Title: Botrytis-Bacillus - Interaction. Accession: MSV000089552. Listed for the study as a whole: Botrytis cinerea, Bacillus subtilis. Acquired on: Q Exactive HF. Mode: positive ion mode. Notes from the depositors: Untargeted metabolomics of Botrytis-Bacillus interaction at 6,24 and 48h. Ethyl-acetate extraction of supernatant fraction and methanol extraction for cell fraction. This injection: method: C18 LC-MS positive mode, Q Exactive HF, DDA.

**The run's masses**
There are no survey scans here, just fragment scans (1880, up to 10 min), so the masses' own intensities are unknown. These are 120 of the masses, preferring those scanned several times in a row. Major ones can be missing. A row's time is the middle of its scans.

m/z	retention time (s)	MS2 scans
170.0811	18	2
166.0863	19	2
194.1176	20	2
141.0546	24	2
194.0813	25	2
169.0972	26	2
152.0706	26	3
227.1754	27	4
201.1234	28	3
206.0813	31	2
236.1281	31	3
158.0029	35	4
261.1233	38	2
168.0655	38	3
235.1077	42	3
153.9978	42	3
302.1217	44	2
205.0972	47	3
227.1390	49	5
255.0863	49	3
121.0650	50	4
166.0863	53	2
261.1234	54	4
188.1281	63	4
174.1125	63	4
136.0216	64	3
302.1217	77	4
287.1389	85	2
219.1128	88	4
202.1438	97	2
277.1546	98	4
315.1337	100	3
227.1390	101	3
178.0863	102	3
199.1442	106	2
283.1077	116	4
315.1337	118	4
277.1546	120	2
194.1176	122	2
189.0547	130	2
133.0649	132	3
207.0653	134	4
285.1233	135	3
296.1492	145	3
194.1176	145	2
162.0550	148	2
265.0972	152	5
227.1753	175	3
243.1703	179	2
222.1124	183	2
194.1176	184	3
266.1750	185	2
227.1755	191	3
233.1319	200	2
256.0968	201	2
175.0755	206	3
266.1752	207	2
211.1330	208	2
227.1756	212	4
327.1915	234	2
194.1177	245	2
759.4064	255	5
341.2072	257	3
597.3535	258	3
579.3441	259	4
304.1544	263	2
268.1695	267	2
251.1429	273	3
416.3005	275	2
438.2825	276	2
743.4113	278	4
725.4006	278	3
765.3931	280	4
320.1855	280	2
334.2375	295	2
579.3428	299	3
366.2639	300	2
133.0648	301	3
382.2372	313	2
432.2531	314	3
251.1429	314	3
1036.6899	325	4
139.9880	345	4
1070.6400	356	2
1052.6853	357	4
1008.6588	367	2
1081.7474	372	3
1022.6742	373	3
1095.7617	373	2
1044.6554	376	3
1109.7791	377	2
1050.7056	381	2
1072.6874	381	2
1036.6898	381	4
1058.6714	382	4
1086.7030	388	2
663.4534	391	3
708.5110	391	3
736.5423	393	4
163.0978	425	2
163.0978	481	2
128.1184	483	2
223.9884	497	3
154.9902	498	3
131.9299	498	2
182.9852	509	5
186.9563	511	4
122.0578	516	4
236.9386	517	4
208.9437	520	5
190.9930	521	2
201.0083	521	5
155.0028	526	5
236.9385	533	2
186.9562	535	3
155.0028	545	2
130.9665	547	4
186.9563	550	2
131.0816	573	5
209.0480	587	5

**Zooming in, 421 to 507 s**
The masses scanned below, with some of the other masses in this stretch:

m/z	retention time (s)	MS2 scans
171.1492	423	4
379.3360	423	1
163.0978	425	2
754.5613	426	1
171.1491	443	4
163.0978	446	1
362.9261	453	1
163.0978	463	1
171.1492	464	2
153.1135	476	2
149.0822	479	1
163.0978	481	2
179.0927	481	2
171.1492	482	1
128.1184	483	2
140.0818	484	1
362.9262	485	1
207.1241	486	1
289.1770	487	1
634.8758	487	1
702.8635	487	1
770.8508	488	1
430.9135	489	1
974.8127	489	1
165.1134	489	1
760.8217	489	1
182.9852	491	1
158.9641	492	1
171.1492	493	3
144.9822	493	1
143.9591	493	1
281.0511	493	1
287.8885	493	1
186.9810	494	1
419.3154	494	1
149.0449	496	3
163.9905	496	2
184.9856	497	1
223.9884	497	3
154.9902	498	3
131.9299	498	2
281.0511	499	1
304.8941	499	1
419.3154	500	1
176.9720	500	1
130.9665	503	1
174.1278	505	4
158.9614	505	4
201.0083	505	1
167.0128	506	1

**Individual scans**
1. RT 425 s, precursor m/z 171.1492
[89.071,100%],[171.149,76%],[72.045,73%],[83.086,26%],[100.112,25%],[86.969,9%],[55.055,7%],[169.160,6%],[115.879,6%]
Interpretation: Ion C9H19N2O+, likely [M+H]+ of C9H18N2O; structure open. Estimated probability 0.88.
Structure candidates for C9H18N2O [M+H]+, most likely first: 3-Cyclohexyl-1,1-dimethylurea, CN(C)C(=O)NC1CCCCC1 0.27 | not listed 0.73
Peaks: 55.055: C4H7+ | 72.045: C3H6NO+ loss of C6H13N | 83.086: C6H11+ loss of C3H8N2O | 89.071: C3H9N2O+ loss of C6H10 | 100.112: C6H14N+ loss of C3H5NO | 171.149: C9H19N2O+ precursor

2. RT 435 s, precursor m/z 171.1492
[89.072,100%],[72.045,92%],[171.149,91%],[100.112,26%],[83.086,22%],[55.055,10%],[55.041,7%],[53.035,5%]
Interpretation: Ion C9H19N2O+, likely [M+H]+ of C9H18N2O; structure open. Estimated probability 0.89.
Structure candidates for C9H18N2O [M+H]+, most likely first: 3-Cyclohexyl-1,1-dimethylurea, CN(C)C(=O)NC1CCCCC1 0.28 | not listed 0.72
Peaks: 55.055: C4H7+ | 72.045: C3H6NO+ loss of C6H13N | 83.086: C6H11+ loss of C3H8N2O | 89.072: C3H9N2O+ loss of C6H10 | 100.112: C6H14N+ loss of C3H5NO | 171.149: C9H19N2O+ precursor

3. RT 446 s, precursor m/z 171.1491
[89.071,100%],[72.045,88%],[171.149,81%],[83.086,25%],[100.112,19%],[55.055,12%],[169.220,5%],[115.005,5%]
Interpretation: Ion C9H19N2O+, likely [M+H]+ of C9H18N2O; structure open. Estimated probability 0.89.
Structure candidates for C9H18N2O [M+H]+, most likely first: 3-Cyclohexyl-1,1-dimethylurea, CN(C)C(=O)NC1CCCCC1 0.28 | not listed 0.72
Peaks: 55.055: C4H7+ | 72.045: C3H6NO+ loss of C6H13N | 83.086: C6H11+ loss of C3H8N2O | 89.071: C3H9N2O+ loss of C6H10 | 100.112: C6H14N+ loss of C3H5NO | 171.149: C9H19N2O+ precursor

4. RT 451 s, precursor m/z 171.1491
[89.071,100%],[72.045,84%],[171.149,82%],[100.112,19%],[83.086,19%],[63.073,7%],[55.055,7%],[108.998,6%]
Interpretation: Ion C9H19N2O+, likely [M+H]+ of C9H18N2O; structure open. Estimated probability 0.89.
Structure candidates for C9H18N2O [M+H]+, most likely first: 3-Cyclohexyl-1,1-dimethylurea, CN(C)C(=O)NC1CCCCC1 0.28 | not listed 0.72
Peaks: 55.055: C4H7+ | 72.045: C3H6NO+ loss of C6H13N | 83.086: C6H11+ loss of C3H8N2O | 89.071: C3H9N2O+ loss of C6H10 | 100.112: C6H14N+ loss of C3H5NO | 171.149: C9H19N2O+ precursor

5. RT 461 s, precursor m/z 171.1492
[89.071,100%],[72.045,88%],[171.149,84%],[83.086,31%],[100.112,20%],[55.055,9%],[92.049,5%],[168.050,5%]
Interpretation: Ion C9H19N2O+, likely [M+H]+ of C9H18N2O; structure open. Estimated probability 0.89.
Structure candidates for C9H18N2O [M+H]+, most likely first: 3-Cyclohexyl-1,1-dimethylurea, CN(C)C(=O)NC1CCCCC1 0.28 | not listed 0.72
Peaks: 55.055: C4H7+ | 72.045: C3H6NO+ loss of C6H13N | 83.086: C6H11+ loss of C3H8N2O | 89.071: C3H9N2O+ loss of C6H10 | 92.049: C6H6N+ | 100.112: C6H14N+ loss of C3H5NO | 171.149: C9H19N2O+ precursor

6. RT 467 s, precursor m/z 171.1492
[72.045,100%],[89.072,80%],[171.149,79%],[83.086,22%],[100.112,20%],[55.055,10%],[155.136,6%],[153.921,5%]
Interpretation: Ion C9H19N2O+, likely [M+H]+ of C9H18N2O; structure open. Estimated probability 0.89.
Structure candidates for C9H18N2O [M+H]+, most likely first: 3-Cyclohexyl-1,1-dimethylurea, CN(C)C(=O)NC1CCCCC1 0.28 | not listed 0.72
Peaks: 55.055: C4H7+ | 72.045: C3H6NO+ loss of C6H13N | 83.086: C6H11+ loss of C3H8N2O | 89.072: C3H9N2O+ loss of C6H10 | 100.112: C6H14N+ loss of C3H5NO | 171.149: C9H19N2O+ precursor

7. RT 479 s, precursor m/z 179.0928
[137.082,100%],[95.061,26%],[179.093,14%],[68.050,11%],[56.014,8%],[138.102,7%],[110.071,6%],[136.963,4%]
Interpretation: Ion C8H11N4O+, likely [M+H]+ of C8H10N4O; structure open. Estimated probability 0.90.
Peaks: 56.014: C2H2NO+ | 68.050: C4H6N+ | 95.061: C5H7N2+ loss of C3H4N2O | 110.071: C5H8N3+ loss of C3H3NO | 137.082: C6H9N4+ loss of C2H2O | 179.093: C8H11N4O+ precursor

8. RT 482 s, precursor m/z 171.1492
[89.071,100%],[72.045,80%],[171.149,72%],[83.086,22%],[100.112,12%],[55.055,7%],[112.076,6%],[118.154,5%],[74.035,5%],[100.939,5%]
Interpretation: Ion C9H19N2O+, likely [M+H]+ of C9H18N2O; structure open. Estimated probability 0.89.
Structure candidates for C9H18N2O [M+H]+, most likely first: 3-Cyclohexyl-1,1-dimethylurea, CN(C)C(=O)NC1CCCCC1 0.28 | not listed 0.72
Peaks: 55.055: C4H7+ | 72.045: C3H6NO+ loss of C6H13N | 83.086: C6H11+ loss of C3H8N2O | 89.071: C3H9N2O+ loss of C6H10 | 100.112: C6H14N+ loss of C3H5NO | 112.076: C6H10NO+ loss of C3H9N | 171.149: C9H19N2O+ precursor

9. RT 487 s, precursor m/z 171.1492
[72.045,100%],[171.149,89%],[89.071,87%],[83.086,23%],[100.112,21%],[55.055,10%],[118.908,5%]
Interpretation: Ion C9H19N2O+, likely [M+H]+ of C9H18N2O; structure open. Estimated probability 0.89.
Structure candidates for C9H18N2O [M+H]+, most likely first: 3-Cyclohexyl-1,1-dimethylurea, CN(C)C(=O)NC1CCCCC1 0.28 | not listed 0.72
Peaks: 55.055: C4H7+ | 72.045: C3H6NO+ loss of C6H13N | 83.086: C6H11+ loss of C3H8N2O | 89.071: C3H9N2O+ loss of C6H10 | 100.112: C6H14N+ loss of C3H5NO | 171.149: C9H19N2O+ precursor

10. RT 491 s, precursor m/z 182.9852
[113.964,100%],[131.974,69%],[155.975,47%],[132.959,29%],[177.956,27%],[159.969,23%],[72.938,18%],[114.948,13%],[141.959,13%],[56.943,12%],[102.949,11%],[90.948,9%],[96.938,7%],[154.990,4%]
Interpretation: Reads as inorganic or metal-containing ion. Estimated probability 0.80.

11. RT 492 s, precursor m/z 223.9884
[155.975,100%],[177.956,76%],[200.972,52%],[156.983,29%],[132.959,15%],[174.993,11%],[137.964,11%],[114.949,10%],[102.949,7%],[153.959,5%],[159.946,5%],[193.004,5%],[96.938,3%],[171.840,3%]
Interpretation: Reads as inorganic or metal-containing ion. Estimated probability 0.80.

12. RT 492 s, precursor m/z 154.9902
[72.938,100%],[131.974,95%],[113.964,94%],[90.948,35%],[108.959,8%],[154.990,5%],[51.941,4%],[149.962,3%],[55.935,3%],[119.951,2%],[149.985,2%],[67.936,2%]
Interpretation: Reads as inorganic or metal-containing ion. Estimated probability 0.80.

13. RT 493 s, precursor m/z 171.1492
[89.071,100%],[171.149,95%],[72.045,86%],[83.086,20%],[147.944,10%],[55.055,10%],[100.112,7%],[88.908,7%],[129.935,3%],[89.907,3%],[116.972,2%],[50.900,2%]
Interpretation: [M+H]+ of C9H18N2O, probably 3-Cyclohexyl-1,1-dimethylurea, CN(C)C(=O)NC1CCCCC1. Estimated probability 0.71.
Structure candidates for C9H18N2O [M+H]+, most likely first: 3-Cyclohexyl-1,1-dimethylurea, CN(C)C(=O)NC1CCCCC1 0.71 | not listed 0.29
Peaks: 55.055: C4H7+ | 72.045: C3H6NO+ loss of C6H13N | 83.086: C6H11+ loss of C3H8N2O | 89.071: C3H9N2O+ loss of C6H10 | 100.112: C6H14N+ loss of C3H5NO | 171.149: C9H19N2O+ precursor

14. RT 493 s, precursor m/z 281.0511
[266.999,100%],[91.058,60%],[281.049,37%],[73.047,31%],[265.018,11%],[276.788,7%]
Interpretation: Reads as siloxane background ion. Estimated probability 0.95.

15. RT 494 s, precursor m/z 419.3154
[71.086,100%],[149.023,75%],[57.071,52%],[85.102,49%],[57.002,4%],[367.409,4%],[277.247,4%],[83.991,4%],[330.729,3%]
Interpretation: Ion C26H43O4+, likely [M+H]+ of C26H42O4; structure open. Estimated probability 0.97. Likely class: Benzene and substituted derivatives.
Peaks: 57.071: C4H9+ | 71.086: C5H11+ | 85.102: C6H13+ | 149.023: C8H5O3+

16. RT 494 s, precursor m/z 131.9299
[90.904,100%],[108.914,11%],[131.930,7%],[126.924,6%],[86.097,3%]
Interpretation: Reads as inorganic or metal-containing ion. Estimated probability 0.80.

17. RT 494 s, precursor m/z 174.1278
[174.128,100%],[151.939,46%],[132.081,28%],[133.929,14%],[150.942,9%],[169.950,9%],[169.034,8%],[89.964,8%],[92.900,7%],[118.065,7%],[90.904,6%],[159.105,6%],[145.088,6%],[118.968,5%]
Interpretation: Ion formula C12H16N+; adduct and structure open.

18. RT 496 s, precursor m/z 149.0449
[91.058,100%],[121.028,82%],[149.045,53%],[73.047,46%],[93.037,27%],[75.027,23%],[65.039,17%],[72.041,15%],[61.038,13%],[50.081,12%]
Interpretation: No annotation.

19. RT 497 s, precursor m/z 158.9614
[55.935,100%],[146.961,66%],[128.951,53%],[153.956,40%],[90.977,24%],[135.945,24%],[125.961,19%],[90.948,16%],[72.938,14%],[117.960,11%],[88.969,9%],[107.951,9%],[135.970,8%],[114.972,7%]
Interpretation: Reads as salt cluster ion. Estimated probability 0.80.

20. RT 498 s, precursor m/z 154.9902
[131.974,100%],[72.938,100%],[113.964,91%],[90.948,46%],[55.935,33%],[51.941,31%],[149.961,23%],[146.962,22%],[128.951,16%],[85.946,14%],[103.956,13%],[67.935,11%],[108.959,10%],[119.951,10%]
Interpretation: Reads as inorganic or metal-containing ion. Estimated probability 0.80.

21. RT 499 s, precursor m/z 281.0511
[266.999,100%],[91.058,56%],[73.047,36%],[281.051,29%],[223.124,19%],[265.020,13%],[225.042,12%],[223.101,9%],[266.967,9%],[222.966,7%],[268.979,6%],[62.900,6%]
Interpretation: Reads as siloxane background ion. Estimated probability 0.95.

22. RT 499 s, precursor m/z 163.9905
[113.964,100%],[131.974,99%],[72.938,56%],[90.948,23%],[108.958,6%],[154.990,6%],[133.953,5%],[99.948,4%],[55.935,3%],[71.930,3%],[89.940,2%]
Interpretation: Reads as inorganic or metal-containing ion. Estimated probability 0.80.

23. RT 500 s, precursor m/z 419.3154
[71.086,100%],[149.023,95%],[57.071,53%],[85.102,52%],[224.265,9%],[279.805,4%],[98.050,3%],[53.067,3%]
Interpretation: Ion C26H43O4+, likely [M+H]+ of C26H42O4; structure open. Estimated probability 0.98. Likely class: Benzene and substituted derivatives.
Peaks: 57.071: C4H9+ | 71.086: C5H11+ | 85.102: C6H13+ | 149.023: C8H5O3+

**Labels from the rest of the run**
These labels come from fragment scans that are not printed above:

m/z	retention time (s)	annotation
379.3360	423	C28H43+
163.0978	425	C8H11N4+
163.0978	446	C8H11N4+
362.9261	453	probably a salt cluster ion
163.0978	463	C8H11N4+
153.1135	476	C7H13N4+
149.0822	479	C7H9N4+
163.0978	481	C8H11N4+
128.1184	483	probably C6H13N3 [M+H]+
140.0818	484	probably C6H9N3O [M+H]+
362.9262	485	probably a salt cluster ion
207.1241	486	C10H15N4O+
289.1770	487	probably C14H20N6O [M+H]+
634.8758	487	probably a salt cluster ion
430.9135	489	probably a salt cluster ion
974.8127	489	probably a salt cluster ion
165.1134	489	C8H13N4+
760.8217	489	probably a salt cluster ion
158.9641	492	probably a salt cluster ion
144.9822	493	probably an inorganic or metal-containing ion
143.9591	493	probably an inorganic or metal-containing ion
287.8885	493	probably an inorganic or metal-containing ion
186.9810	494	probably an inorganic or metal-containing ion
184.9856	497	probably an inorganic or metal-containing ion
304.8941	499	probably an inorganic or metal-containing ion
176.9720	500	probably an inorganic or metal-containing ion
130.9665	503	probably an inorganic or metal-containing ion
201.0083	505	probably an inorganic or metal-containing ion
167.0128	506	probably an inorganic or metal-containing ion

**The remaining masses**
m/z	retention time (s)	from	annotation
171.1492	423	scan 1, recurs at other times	probably C9H18N2O [M+H]+ (perhaps background, or a peak's tail)
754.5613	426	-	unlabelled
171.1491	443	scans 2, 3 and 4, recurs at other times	probably C9H18N2O [M+H]+ (perhaps background, or a peak's tail)
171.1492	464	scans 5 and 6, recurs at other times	probably C9H18N2O [M+H]+ (perhaps background, or a peak's tail)
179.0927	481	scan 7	probably C8H10N4O [M+H]+
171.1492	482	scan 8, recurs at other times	probably C9H18N2O [M+H]+ (perhaps background, or a peak's tail)
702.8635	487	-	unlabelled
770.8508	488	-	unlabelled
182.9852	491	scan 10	probably an inorganic or metal-containing ion
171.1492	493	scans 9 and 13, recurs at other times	likely 3-Cyclohexyl-1,1-dimethylurea, C9H18N2O [M+H]+ (perhaps background, or a peak's tail)
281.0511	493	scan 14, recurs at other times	probably a siloxane background ion (perhaps background, or a peak's tail)
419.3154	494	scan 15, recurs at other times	probably C26H42O4 [M+H]+ (perhaps background, or a peak's tail)
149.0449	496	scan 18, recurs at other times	unlabelled (perhaps background, or a peak's tail)
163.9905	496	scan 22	probably an inorganic or metal-containing ion
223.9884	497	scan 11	probably an inorganic or metal-containing ion
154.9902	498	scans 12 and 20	probably an inorganic or metal-containing ion
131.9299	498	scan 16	probably an inorganic or metal-containing ion
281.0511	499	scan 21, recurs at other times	probably a siloxane background ion (perhaps background, or a peak's tail)
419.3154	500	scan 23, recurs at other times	probably C26H42O4 [M+H]+ (perhaps background, or a peak's tail)
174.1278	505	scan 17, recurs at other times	probably C12H16N+ (perhaps background, or a peak's tail)
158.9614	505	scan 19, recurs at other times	probably a salt cluster ion (perhaps background, or a peak's tail)